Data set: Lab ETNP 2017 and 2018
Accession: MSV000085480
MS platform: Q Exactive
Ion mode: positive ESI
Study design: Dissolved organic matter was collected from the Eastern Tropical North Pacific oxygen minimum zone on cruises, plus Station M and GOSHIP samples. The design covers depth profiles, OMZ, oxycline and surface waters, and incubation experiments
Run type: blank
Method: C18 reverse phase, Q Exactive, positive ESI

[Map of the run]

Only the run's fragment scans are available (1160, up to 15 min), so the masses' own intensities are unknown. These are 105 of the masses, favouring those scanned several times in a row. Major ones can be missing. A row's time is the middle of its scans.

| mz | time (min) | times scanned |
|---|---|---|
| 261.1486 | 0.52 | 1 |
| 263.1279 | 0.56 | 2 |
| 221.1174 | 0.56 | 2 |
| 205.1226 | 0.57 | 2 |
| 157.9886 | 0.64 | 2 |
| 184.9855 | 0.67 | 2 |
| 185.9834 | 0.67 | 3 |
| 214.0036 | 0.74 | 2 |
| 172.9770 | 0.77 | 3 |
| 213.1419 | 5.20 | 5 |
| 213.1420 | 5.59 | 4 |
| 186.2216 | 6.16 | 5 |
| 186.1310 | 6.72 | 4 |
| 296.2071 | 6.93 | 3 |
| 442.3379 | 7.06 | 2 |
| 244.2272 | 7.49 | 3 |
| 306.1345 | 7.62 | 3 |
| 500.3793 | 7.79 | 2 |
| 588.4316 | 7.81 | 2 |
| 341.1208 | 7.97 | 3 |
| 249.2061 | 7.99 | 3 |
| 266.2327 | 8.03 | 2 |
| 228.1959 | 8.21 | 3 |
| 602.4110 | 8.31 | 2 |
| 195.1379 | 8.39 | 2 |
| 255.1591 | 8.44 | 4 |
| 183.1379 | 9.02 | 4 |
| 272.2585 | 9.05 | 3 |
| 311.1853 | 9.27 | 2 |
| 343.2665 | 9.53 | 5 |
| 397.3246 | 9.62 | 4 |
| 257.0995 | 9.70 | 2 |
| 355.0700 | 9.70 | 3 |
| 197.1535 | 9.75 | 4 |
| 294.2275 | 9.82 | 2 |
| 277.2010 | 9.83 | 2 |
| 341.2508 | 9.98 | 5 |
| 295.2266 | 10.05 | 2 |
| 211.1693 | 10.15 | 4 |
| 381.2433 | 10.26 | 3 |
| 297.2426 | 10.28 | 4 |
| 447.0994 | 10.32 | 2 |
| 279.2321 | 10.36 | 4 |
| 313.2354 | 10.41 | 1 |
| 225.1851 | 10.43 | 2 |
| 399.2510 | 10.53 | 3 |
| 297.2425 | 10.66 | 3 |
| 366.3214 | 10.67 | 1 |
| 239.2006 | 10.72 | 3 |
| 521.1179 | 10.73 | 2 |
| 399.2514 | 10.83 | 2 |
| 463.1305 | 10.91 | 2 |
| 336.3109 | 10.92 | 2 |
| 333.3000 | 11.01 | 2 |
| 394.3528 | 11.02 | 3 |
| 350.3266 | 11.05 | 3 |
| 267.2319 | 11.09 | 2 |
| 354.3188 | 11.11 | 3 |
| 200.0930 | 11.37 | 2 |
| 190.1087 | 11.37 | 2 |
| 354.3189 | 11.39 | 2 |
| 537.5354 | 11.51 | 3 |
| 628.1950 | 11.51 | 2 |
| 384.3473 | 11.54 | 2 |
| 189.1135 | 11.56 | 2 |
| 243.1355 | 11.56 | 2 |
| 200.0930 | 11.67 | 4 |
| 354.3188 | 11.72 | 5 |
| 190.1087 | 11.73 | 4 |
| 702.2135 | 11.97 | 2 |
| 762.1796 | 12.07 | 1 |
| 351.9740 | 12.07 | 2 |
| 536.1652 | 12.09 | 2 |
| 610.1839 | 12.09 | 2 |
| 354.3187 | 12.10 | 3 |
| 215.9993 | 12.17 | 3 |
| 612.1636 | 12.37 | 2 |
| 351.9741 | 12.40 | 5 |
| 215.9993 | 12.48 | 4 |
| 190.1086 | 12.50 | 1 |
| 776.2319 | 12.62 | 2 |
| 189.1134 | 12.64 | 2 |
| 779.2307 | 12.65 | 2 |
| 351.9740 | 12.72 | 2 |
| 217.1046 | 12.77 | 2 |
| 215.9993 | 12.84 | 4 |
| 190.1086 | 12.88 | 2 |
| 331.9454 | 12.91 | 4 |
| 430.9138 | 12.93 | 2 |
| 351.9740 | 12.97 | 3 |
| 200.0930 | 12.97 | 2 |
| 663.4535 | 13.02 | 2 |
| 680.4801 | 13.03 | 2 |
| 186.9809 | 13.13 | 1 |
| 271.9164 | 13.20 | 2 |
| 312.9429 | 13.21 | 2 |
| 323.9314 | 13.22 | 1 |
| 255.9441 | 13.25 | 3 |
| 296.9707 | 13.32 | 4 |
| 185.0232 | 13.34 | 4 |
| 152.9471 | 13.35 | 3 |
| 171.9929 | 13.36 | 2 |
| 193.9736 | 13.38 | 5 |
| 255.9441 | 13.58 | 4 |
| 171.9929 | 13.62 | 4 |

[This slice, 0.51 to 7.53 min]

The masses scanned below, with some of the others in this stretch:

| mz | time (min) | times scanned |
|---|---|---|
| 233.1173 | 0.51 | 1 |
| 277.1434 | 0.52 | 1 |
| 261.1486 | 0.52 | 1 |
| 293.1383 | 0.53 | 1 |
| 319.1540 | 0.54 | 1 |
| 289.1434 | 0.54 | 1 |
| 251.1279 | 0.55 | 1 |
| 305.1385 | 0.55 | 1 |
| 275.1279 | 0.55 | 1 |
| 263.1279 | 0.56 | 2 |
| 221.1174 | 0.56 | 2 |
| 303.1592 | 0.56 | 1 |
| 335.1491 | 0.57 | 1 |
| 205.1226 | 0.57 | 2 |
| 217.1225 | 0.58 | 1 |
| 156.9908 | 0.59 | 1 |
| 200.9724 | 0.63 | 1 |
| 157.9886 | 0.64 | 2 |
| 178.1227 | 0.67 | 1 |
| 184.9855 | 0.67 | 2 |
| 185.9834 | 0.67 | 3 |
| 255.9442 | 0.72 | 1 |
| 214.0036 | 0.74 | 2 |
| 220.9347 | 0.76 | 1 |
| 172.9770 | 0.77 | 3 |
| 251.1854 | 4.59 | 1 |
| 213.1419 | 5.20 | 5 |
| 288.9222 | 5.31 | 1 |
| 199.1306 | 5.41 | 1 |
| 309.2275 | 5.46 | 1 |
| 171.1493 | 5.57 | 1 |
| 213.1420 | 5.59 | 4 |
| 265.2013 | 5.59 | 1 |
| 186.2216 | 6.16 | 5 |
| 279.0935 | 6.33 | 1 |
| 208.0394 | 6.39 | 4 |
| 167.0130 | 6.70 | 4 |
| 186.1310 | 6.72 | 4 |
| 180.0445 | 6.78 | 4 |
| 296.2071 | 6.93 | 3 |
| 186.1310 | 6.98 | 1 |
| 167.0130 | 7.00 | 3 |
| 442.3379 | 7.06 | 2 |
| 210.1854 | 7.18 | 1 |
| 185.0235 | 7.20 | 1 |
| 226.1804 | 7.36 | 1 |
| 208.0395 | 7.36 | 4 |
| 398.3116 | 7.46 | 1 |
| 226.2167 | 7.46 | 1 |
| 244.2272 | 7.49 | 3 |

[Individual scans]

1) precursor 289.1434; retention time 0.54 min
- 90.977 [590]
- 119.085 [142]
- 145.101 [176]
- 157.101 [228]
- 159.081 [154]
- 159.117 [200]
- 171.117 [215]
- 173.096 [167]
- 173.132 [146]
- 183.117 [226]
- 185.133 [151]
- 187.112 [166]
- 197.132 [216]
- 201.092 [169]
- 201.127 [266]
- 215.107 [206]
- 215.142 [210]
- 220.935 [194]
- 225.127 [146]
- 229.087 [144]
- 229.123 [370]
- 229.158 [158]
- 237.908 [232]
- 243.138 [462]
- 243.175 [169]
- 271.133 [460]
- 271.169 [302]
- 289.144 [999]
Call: Composition C17H21O4+; not identified further.
Assigned peaks: 119.085 = C9H11+; 145.101 = C11H13+; 157.101 = C12H13+; 159.081 = C11H11O+; 159.117 = C12H15+; 171.117 = C13H15+; 173.096 = C12H13O+; 173.132 = C13H17+; 183.117 = C14H15+; 185.133 = C14H17+; 187.112 = C13H15O+; 197.132 = C15H17+ loss of C2H4O4; 201.092 = C13H13O2+ loss of C4H8O2; 201.127 = C14H17O+ loss of C3H4O3; 215.107 = C14H15O2+ loss of C3H6O2; 215.142 = C15H19O+ loss of C2H2O3; 225.127 = C16H17O+ loss of CH2O2 + H2O; 229.087 = C14H13O3+ loss of C3H8O; 229.123 = C15H17O2+ loss of C2H4O2; 243.138 = C16H19O2+ loss of CH2O2; 271.133 = C17H19O3+ loss of H2O; 289.144 = C17H21O4+ (precursor)

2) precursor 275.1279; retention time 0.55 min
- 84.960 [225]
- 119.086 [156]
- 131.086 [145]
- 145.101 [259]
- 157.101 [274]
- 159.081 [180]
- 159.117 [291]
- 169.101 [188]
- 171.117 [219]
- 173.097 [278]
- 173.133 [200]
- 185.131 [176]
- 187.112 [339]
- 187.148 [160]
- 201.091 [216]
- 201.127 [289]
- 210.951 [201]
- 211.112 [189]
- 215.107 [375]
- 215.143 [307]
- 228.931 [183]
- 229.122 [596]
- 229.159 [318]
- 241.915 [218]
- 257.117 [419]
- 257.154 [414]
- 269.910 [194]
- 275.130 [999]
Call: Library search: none. No confident formula. Losses from the precursor: H2O to 257.117, CH2O2 to 229.122, C2H4O2 to 215.107, C2H2O3 to 201.127. Fragments with one fitting formula: 173.133 C13H17+, 171.117 C13H15+, 169.101 C13H13+, 159.117 C12H15+, 157.101 C12H13+, 145.101 C11H13+, 131.086 C10H11+, 119.086 C9H11+.

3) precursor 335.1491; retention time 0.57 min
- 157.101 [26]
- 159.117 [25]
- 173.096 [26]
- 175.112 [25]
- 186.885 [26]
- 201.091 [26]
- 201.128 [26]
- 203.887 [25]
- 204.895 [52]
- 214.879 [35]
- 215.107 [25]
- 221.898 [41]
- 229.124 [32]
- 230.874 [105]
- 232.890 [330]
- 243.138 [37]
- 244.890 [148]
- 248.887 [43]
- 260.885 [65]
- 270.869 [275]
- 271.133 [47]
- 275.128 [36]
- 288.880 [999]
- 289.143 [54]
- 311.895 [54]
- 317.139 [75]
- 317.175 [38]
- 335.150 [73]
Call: Ion formula probably C18H23O6+. Much of the strong signal is not assigned to this ion.

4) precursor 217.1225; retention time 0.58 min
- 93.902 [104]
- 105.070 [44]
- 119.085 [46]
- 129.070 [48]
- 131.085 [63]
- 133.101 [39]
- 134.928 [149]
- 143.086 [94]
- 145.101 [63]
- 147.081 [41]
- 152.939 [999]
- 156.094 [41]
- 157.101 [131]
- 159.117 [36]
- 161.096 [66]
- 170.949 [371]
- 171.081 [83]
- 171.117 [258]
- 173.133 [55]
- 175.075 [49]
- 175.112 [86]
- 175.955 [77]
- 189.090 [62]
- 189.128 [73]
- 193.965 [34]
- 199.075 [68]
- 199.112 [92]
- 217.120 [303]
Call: Composition C14H17O2+; not identified further. Much of the strong signal is not assigned to this ion.

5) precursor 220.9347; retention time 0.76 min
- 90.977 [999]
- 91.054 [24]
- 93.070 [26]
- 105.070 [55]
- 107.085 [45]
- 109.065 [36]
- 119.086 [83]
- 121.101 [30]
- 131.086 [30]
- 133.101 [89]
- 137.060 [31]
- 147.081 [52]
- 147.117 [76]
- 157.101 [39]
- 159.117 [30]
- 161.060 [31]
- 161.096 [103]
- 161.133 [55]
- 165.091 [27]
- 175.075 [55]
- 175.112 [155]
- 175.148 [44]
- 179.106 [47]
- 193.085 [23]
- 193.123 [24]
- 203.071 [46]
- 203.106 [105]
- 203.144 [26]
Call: Reads as inorganic or metal-containing ion. This scan alone may not settle the call.

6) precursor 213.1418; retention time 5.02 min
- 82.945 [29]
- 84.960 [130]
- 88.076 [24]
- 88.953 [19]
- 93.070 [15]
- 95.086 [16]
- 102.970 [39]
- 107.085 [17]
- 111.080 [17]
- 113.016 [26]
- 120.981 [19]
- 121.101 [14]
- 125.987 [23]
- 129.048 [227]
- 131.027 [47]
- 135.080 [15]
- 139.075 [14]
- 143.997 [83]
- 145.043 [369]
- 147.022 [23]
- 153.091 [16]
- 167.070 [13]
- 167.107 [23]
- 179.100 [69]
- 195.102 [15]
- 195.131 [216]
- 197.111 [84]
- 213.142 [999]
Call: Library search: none. No confident formula. Losses from the precursor: H2O to 195.131.

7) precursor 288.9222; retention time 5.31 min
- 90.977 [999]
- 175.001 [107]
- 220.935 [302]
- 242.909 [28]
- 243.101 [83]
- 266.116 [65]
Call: Reads as inorganic or metal-containing ion.

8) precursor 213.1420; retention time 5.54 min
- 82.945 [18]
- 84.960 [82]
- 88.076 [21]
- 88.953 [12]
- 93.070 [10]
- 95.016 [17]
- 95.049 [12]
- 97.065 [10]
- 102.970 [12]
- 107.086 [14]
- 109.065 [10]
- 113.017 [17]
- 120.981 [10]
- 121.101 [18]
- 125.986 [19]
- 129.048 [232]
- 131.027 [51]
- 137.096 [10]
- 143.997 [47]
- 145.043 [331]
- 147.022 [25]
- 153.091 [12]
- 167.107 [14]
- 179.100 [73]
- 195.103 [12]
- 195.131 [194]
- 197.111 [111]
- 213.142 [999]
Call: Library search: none. No confident formula. Losses from the precursor: H2O to 195.131. Fragments with one fitting formula: 121.101 C9H13+.

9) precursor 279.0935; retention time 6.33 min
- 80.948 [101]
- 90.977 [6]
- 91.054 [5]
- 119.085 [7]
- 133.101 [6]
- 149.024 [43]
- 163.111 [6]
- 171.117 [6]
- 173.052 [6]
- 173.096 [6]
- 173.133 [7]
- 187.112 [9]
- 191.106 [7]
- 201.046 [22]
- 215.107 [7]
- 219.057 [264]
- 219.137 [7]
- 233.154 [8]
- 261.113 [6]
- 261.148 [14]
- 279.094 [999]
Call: Composition C18H16OP+; not identified further.

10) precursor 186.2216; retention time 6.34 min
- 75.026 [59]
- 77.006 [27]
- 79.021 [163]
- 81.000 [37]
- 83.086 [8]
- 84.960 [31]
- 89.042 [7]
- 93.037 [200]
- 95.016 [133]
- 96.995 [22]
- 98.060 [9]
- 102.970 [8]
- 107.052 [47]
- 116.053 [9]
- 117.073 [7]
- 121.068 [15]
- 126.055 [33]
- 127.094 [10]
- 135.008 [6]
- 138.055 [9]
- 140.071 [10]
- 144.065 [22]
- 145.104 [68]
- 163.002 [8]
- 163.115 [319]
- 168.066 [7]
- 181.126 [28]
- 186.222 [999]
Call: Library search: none. No confident formula.

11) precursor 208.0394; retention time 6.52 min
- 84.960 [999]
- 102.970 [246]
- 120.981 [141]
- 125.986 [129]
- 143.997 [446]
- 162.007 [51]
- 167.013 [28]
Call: Likely calcium adduct ion: CaC7H10N3O2+.

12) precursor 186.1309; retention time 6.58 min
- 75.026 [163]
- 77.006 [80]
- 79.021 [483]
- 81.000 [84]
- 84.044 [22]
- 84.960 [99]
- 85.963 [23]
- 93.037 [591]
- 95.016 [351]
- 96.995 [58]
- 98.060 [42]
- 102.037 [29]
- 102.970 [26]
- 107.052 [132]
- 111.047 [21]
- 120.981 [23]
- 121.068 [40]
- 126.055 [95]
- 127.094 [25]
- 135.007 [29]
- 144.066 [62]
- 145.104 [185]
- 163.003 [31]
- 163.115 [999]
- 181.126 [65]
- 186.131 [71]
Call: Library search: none. No confident formula.

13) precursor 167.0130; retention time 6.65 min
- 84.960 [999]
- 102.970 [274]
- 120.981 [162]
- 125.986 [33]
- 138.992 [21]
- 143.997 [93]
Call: Reads as inorganic or metal-containing ion.

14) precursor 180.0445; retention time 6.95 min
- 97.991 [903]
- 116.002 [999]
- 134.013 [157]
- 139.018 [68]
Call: Likely calcium adduct ion: CaC6H10N3O+.

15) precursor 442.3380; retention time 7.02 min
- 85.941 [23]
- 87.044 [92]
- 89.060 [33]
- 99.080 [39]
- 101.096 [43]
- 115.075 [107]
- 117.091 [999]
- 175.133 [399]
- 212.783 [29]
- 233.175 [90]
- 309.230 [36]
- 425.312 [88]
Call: Likely PPG (7), CC(O)COC(C)COC(C)COC(C)COC(C)COC(C)COC(C)CO (C21H44O8, [M+NH4]+). Class: Organooxygen compounds.
Assigned peaks: 87.044 = C4H7O2+; 101.096 = C6H13O+; 115.075 = C6H11O2+; 117.091 = C6H13O2+; 175.133 = C9H19O3+; 233.175 = C12H25O4+; 425.312 = C21H45O8+ loss of NH3
Possible structures for C21H44O8 [M+NH4]+ (probability): PPG (7), CC(O)COC(C)COC(C)COC(C)COC(C)COC(C)COC(C)CO, p=75%; CC(O)COCC(C)OCC(C)OCC(C)OCC(C)OCC(C)OCC(C)O, p=4%; something else, p=21%

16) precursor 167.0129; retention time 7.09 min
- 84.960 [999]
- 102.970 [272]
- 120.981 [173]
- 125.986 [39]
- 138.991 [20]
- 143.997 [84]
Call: Reads as inorganic or metal-containing ion.

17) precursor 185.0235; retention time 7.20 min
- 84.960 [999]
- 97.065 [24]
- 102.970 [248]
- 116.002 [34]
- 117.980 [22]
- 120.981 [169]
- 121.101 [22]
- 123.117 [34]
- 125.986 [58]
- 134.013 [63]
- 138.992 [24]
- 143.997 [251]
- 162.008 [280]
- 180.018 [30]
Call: Likely calcium adduct ion: CaC5H9N2O3+.

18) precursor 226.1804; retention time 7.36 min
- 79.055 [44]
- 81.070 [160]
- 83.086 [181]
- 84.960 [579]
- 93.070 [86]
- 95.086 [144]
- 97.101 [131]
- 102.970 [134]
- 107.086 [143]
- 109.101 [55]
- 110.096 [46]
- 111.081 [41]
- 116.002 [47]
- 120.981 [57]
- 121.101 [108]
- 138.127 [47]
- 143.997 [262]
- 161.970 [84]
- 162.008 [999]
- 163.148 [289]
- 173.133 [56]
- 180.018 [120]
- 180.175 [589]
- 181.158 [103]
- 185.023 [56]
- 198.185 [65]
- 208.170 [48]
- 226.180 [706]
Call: Ion formula probably C13H24NO2+.

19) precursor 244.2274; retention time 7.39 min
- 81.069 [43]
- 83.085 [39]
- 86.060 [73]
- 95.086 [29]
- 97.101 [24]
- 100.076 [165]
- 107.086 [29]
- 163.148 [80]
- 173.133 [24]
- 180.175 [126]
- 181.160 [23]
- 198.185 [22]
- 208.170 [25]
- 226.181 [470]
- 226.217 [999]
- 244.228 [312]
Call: Ion C14H30NO2+, likely [M+H]+ of C14H29NO2; structure open.
Assigned peaks: 81.069 = C6H9+; 86.060 = C4H8NO+; 100.076 = C5H10NO+; 163.148 = C12H19+; 180.175 = C12H22N+; 226.217 = C14H28NO+ loss of H2O; 244.228 = C14H30NO2+ (precursor)

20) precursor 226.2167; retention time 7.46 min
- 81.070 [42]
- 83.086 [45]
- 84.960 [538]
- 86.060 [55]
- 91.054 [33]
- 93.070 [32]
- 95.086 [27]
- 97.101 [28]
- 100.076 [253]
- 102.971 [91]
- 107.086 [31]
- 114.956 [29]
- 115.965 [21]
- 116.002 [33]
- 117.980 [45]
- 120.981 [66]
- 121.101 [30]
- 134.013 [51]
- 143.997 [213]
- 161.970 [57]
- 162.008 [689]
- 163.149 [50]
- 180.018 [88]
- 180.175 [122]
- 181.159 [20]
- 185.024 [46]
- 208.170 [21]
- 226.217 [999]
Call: Composition C14H28NO+; not identified further. Another ion of the same compound would help confirm this.

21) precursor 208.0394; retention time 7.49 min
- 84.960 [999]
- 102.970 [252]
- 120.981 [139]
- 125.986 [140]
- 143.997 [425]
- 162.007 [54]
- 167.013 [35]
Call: Likely calcium adduct ion: CaC7H10N3O2+.

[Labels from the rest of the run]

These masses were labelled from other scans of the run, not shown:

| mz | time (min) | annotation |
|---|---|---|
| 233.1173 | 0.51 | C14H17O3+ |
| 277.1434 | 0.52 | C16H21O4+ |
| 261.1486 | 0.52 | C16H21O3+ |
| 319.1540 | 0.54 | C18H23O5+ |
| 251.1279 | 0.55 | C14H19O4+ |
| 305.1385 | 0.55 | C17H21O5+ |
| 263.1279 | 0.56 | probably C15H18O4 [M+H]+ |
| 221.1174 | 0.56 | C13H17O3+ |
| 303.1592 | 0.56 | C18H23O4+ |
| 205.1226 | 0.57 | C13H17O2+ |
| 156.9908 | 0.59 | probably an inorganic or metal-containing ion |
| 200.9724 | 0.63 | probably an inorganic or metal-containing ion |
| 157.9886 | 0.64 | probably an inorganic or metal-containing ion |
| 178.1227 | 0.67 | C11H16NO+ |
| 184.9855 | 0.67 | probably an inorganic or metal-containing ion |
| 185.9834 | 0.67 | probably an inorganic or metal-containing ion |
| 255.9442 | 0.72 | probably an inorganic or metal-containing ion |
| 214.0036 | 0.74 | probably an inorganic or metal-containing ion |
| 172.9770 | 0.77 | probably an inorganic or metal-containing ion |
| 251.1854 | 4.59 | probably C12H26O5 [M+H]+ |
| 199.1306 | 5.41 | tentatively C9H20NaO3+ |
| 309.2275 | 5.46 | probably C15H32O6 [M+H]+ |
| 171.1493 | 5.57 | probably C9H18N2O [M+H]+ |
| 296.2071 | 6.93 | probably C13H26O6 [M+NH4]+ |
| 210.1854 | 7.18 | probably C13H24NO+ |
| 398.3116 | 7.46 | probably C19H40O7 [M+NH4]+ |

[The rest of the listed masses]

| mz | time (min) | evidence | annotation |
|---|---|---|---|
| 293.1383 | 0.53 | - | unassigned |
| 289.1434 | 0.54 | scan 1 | C17H21O4+ |
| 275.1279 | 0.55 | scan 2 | unassigned |
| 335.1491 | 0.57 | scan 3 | tentatively C18H23O6+ (the spectrum may be mixed) |
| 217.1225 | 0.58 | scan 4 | probably C14H17O2+ (the spectrum may be mixed) |
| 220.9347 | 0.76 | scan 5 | probably an inorganic or metal-containing ion |
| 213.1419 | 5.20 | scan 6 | unassigned |
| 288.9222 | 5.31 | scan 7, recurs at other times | probably an inorganic or metal-containing ion (perhaps background, or a peak's tail) |
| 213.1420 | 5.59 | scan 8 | unassigned |
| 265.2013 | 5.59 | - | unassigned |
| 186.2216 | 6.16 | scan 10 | unassigned |
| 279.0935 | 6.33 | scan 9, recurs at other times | probably C18H16OP+ (perhaps background, or a peak's tail) |
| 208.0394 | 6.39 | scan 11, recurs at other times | probably a calcium adduct ion (perhaps background, or a peak's tail) |
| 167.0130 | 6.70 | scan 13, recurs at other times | probably an inorganic or metal-containing ion (perhaps background, or a peak's tail) |
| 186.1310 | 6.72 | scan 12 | unassigned |
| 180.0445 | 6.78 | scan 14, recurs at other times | probably a calcium adduct ion (perhaps background, or a peak's tail) |
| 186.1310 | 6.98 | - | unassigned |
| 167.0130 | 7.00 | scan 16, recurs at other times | probably an inorganic or metal-containing ion (perhaps background, or a peak's tail) |
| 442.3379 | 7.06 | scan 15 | likely PPG (7), C21H44O8 [M+NH4]+, usually a lab contaminant |
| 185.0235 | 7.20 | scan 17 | probably a calcium adduct ion |
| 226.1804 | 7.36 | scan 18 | tentatively C13H24NO2+ |
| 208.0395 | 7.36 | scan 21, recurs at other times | probably a calcium adduct ion (perhaps background, or a peak's tail) |
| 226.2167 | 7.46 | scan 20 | probably C14H28NO+ |
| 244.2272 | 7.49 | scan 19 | probably C14H29NO2 [M+H]+ |